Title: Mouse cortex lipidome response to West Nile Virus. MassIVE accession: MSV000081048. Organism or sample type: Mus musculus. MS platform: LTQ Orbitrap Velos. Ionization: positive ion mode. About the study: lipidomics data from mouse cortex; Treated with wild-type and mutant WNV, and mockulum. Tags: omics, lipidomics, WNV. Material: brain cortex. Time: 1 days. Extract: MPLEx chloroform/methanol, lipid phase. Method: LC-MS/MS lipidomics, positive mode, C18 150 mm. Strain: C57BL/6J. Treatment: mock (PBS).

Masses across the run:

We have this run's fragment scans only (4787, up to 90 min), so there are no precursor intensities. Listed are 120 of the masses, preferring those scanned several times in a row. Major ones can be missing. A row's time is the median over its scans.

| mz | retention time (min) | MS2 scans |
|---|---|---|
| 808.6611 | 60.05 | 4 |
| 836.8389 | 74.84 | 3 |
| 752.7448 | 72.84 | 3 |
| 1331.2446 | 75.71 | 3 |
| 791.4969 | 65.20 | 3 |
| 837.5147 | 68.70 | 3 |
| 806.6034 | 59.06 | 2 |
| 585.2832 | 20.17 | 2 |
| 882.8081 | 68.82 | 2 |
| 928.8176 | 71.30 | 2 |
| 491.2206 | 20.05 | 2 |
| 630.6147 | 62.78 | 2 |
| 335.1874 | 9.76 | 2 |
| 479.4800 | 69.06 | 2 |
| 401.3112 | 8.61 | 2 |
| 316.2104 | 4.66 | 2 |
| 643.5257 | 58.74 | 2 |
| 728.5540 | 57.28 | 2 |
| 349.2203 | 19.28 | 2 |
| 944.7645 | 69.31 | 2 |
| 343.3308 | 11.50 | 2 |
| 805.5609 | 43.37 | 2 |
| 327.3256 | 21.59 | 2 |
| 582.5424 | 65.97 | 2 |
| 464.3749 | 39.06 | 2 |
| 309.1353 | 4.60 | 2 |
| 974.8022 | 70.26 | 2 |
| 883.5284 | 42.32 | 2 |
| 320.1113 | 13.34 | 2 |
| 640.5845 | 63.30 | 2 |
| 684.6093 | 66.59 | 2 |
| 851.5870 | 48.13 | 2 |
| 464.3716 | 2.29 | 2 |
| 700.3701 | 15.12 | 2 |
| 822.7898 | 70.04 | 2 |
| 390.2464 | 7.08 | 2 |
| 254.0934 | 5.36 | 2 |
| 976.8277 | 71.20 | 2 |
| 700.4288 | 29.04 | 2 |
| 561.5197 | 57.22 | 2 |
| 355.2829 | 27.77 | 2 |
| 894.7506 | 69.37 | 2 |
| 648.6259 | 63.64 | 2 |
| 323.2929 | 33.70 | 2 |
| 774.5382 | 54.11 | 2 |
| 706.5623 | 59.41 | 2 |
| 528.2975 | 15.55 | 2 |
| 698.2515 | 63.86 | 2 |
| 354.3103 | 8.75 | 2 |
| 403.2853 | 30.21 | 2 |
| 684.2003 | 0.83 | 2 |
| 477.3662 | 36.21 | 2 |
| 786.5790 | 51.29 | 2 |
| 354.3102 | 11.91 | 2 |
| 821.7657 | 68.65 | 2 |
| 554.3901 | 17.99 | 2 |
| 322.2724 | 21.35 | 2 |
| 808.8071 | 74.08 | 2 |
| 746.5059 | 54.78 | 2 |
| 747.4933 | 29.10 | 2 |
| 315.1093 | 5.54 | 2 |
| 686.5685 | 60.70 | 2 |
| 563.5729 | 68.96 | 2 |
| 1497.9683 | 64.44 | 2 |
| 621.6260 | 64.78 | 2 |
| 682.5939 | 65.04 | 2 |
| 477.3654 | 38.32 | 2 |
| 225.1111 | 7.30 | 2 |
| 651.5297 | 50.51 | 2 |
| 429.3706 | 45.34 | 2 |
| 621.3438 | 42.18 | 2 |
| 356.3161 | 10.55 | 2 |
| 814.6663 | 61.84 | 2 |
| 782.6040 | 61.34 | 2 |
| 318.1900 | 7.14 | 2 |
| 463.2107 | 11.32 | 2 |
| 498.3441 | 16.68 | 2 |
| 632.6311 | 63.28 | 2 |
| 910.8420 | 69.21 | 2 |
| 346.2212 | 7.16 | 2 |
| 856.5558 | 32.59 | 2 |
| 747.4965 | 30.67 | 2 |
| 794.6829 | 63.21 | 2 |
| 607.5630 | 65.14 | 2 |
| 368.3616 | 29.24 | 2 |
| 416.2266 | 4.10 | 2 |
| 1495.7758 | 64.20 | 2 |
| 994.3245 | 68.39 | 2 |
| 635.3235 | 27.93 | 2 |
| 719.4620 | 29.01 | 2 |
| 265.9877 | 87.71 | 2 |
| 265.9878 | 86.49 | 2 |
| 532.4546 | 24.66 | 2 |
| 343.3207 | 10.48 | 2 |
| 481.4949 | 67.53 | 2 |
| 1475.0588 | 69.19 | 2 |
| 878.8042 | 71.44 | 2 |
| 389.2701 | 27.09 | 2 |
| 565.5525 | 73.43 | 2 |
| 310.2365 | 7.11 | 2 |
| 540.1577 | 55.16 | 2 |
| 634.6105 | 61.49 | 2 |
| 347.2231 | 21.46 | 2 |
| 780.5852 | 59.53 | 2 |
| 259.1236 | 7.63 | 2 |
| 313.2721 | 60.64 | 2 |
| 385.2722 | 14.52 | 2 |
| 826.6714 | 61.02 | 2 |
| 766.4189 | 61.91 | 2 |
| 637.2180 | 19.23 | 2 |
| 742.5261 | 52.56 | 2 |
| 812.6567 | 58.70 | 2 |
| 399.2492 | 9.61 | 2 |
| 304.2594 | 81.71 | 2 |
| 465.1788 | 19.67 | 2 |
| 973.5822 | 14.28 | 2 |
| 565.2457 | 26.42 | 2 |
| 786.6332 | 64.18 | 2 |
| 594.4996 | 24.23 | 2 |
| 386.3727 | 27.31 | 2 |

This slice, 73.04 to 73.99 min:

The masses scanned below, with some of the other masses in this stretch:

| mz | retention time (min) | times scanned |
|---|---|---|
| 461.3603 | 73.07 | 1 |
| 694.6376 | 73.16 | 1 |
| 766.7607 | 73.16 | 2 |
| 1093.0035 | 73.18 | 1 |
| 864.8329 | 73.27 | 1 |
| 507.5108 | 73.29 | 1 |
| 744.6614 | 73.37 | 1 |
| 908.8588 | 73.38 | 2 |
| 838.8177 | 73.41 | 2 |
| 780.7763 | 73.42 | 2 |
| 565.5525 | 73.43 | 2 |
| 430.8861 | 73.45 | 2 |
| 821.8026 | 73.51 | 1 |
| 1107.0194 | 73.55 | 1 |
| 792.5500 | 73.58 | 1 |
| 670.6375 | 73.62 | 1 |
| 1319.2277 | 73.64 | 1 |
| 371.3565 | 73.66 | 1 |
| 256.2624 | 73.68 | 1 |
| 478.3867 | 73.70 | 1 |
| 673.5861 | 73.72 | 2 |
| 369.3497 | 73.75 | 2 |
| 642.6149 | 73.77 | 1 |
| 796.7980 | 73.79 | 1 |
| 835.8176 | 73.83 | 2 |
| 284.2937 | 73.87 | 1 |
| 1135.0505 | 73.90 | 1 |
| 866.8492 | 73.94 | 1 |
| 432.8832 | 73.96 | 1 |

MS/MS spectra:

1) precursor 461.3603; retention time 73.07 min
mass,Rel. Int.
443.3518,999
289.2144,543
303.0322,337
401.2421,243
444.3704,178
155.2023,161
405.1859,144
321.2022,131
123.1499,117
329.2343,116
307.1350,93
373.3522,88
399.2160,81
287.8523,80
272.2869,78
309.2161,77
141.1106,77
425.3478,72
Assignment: Peaks explained: 443.3518 C29H47O3+, 289.2144 C19H29O2+. Composition C29H49O4+; not identified further.

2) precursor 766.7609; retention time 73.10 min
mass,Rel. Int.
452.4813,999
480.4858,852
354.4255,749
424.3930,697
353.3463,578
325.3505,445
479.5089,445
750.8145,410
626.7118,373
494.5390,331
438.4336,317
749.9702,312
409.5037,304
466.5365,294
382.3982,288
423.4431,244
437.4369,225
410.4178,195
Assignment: Peaks explained: 452.4813 C30H62NO+, 437.4369 C29H57O2+. Best ion formula, uncertain: C49H100NO4+.

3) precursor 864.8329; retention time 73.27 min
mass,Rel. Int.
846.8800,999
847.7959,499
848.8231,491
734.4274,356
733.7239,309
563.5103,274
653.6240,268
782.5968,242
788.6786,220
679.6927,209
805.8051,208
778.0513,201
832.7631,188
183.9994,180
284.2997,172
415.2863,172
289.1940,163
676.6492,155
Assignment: Best ion formula, uncertain: C55H110NO5+.

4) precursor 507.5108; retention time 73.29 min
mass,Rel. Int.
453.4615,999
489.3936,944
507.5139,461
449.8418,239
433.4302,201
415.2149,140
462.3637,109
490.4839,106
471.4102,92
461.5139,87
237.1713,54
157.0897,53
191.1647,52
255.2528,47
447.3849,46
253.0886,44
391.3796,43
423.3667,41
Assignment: Best ion formula, uncertain: C34H67O2+. This scan alone may not settle the call. Much of the strong signal is not assigned to this ion.

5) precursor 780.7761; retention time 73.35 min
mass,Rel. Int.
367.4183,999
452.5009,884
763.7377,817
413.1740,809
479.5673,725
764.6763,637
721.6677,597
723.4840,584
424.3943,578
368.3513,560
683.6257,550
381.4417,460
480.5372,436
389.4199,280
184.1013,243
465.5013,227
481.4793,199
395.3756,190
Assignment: Best ion formula, uncertain: C50H102NO4+. This scan alone may not settle the call.

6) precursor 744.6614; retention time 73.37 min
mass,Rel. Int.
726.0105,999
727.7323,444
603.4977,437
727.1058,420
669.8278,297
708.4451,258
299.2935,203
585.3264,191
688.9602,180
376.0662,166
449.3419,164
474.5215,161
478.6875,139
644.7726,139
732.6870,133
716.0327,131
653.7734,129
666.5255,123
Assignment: Assigned ions: 449.3419 C31H45O2+, 299.2935 C19H39O2+. Best ion formula, uncertain: C51H86NO2+.

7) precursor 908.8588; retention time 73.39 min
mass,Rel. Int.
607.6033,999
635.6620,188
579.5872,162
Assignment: Best ion formula, uncertain: C57H114NO6+.

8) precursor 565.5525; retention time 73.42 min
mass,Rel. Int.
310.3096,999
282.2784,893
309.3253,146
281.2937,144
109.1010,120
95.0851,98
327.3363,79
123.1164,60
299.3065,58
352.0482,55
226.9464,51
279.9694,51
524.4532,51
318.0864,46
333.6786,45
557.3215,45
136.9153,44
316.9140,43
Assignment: Best ion formula, uncertain: C37H73O3+. This scan alone may not settle the call. Much of the strong signal is not assigned to this ion.

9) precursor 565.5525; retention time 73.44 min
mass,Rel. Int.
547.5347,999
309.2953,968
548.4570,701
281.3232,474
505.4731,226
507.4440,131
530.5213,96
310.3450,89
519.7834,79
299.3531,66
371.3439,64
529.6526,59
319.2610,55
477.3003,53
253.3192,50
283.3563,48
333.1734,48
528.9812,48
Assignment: Best ion formula, uncertain: C37H73O3+. This scan alone may not settle the call.

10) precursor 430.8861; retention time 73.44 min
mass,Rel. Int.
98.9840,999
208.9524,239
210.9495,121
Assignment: Likely inorganic or metal-containing ion.

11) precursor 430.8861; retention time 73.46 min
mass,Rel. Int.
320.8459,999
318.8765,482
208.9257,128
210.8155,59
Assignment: Likely inorganic or metal-containing ion.

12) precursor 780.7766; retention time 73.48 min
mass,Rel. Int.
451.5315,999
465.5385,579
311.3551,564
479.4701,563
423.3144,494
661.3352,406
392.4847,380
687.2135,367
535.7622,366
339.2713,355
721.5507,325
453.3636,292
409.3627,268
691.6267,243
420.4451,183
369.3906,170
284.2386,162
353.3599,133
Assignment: Best ion formula, uncertain: C50H102NO4+. This scan alone may not settle the call.

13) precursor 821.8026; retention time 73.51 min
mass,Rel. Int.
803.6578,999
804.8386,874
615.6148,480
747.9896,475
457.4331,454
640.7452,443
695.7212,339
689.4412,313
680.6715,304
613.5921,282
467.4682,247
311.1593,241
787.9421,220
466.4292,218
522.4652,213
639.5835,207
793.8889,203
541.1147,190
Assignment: Best ion formula, uncertain: C52H105N2O4+. Another ion of the same compound would help confirm this.

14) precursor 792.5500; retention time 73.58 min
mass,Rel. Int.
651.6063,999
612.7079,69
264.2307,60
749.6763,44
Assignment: Composition C45H79NO8P+; not identified further. This scan alone may not settle the call. Much of the strong signal is not assigned to this ion.

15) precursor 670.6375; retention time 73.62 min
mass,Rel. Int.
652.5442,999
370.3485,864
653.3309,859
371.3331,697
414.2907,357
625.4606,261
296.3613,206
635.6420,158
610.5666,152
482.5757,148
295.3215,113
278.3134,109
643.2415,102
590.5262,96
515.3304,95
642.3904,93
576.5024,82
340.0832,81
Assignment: Best ion formula, uncertain: C45H82NO2+. What was isolated is the M+2 isotope of that ion.

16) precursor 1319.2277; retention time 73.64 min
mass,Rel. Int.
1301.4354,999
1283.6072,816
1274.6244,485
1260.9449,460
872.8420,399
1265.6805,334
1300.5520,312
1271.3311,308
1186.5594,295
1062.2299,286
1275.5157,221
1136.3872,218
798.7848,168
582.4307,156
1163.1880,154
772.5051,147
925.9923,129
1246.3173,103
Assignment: Best ion formula, uncertain: C90H160NO4+. Another ion of the same compound would help confirm this.

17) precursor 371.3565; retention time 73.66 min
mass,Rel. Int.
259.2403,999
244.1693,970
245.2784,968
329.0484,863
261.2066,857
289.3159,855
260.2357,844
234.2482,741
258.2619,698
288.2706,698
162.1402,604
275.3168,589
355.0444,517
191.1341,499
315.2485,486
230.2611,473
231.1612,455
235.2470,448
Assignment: Best ion formula, uncertain: C27H45+. What was isolated is the M+2 isotope of that ion.

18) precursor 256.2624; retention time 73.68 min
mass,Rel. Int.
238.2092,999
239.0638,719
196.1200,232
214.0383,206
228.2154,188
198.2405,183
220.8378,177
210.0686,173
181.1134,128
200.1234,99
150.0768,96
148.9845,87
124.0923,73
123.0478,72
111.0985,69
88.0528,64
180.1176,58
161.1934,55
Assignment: Best ion formula, uncertain: C16H34NO+. Much of the strong signal is not assigned to this ion.

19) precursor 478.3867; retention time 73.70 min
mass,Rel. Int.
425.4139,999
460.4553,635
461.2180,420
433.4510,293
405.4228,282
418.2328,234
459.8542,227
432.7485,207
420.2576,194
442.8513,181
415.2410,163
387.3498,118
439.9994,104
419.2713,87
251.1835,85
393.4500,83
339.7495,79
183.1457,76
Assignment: Best ion formula, uncertain: C29H52NO4+. This scan alone may not settle the call. Much of the strong signal is not assigned to this ion.

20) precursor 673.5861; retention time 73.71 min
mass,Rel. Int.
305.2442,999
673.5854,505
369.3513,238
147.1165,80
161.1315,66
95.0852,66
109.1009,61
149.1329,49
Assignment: C45H78NaO2+; most likely C45H78O2 as [M+Na]+. No structure assigned.

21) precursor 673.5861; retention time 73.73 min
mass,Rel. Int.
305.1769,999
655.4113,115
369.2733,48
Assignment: Best ion formula, uncertain: C45H78NaO2+. This scan alone may not settle the call. Much of the strong signal is not assigned to this ion.

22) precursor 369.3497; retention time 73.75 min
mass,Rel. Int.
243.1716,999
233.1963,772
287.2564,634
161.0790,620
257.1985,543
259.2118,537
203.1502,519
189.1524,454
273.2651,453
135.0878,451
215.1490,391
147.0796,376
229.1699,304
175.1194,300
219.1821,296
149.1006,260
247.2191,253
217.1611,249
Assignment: Composition C27H45+; not identified further. This scan alone may not settle the call. Much of the strong signal is not assigned to this ion.

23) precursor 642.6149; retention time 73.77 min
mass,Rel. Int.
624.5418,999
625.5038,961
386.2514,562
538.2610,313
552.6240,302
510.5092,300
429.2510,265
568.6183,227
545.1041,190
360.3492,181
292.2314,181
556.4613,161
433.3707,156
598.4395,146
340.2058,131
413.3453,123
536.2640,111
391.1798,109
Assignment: Best ion formula, uncertain: C43H80NO2+.

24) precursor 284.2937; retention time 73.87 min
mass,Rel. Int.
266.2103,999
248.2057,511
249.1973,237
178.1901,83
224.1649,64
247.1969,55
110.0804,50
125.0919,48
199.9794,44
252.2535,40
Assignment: Best ion formula, uncertain: C18H38NO+.

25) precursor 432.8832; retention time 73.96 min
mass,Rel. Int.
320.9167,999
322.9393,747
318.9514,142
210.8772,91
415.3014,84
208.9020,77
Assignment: Likely inorganic or metal-containing ion. This scan alone may not settle the call.

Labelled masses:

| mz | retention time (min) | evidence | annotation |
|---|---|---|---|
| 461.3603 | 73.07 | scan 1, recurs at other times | C29H49O4+ (perhaps background, or a peak's tail) |
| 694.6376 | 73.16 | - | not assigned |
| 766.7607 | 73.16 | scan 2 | tentatively C49H100NO4+ |
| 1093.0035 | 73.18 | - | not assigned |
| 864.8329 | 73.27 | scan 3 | tentatively C55H110NO5+ |
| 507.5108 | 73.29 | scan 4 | tentatively C34H67O2+ (the spectrum may be mixed) |
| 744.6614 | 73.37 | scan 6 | tentatively C51H86NO2+ |
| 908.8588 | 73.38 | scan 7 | tentatively C57H114NO6+ |
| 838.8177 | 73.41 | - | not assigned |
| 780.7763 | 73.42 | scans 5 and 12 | tentatively C50H102NO4+ |
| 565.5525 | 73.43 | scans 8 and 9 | tentatively C37H73O3+ (the spectrum may be mixed) |
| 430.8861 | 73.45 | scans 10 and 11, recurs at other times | probably an inorganic or metal-containing ion (perhaps background, or a peak's tail) |
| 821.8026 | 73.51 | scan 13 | tentatively C52H105N2O4+ |
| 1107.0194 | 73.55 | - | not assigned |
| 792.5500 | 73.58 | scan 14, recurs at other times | probably C45H79NO8P+ (the spectrum may be mixed) (perhaps background, or a peak's tail) |
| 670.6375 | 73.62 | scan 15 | perhaps an isotope peak of C45H82NO2+ |
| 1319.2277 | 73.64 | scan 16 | tentatively C90H160NO4+ |
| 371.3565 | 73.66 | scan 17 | perhaps an isotope peak of C27H45+ |
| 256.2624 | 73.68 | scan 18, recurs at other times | tentatively C16H34NO+ (the spectrum may be mixed) (perhaps background, or a peak's tail) |
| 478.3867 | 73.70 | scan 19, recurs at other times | tentatively C29H52NO4+ (the spectrum may be mixed) (perhaps background, or a peak's tail) |
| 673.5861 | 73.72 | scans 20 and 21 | probably C45H78O2 [M+Na]+ |
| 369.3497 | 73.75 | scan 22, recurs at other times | probably C27H45+ (the spectrum may be mixed) (perhaps background, or a peak's tail) |
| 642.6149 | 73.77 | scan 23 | tentatively C43H80NO2+ |
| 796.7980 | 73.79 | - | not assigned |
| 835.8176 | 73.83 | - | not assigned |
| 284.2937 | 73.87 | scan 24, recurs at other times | tentatively C18H38NO+ (perhaps background, or a peak's tail) |
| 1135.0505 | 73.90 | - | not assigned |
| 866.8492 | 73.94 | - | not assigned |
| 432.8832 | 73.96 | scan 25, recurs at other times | probably an inorganic or metal-containing ion (perhaps background, or a peak's tail) |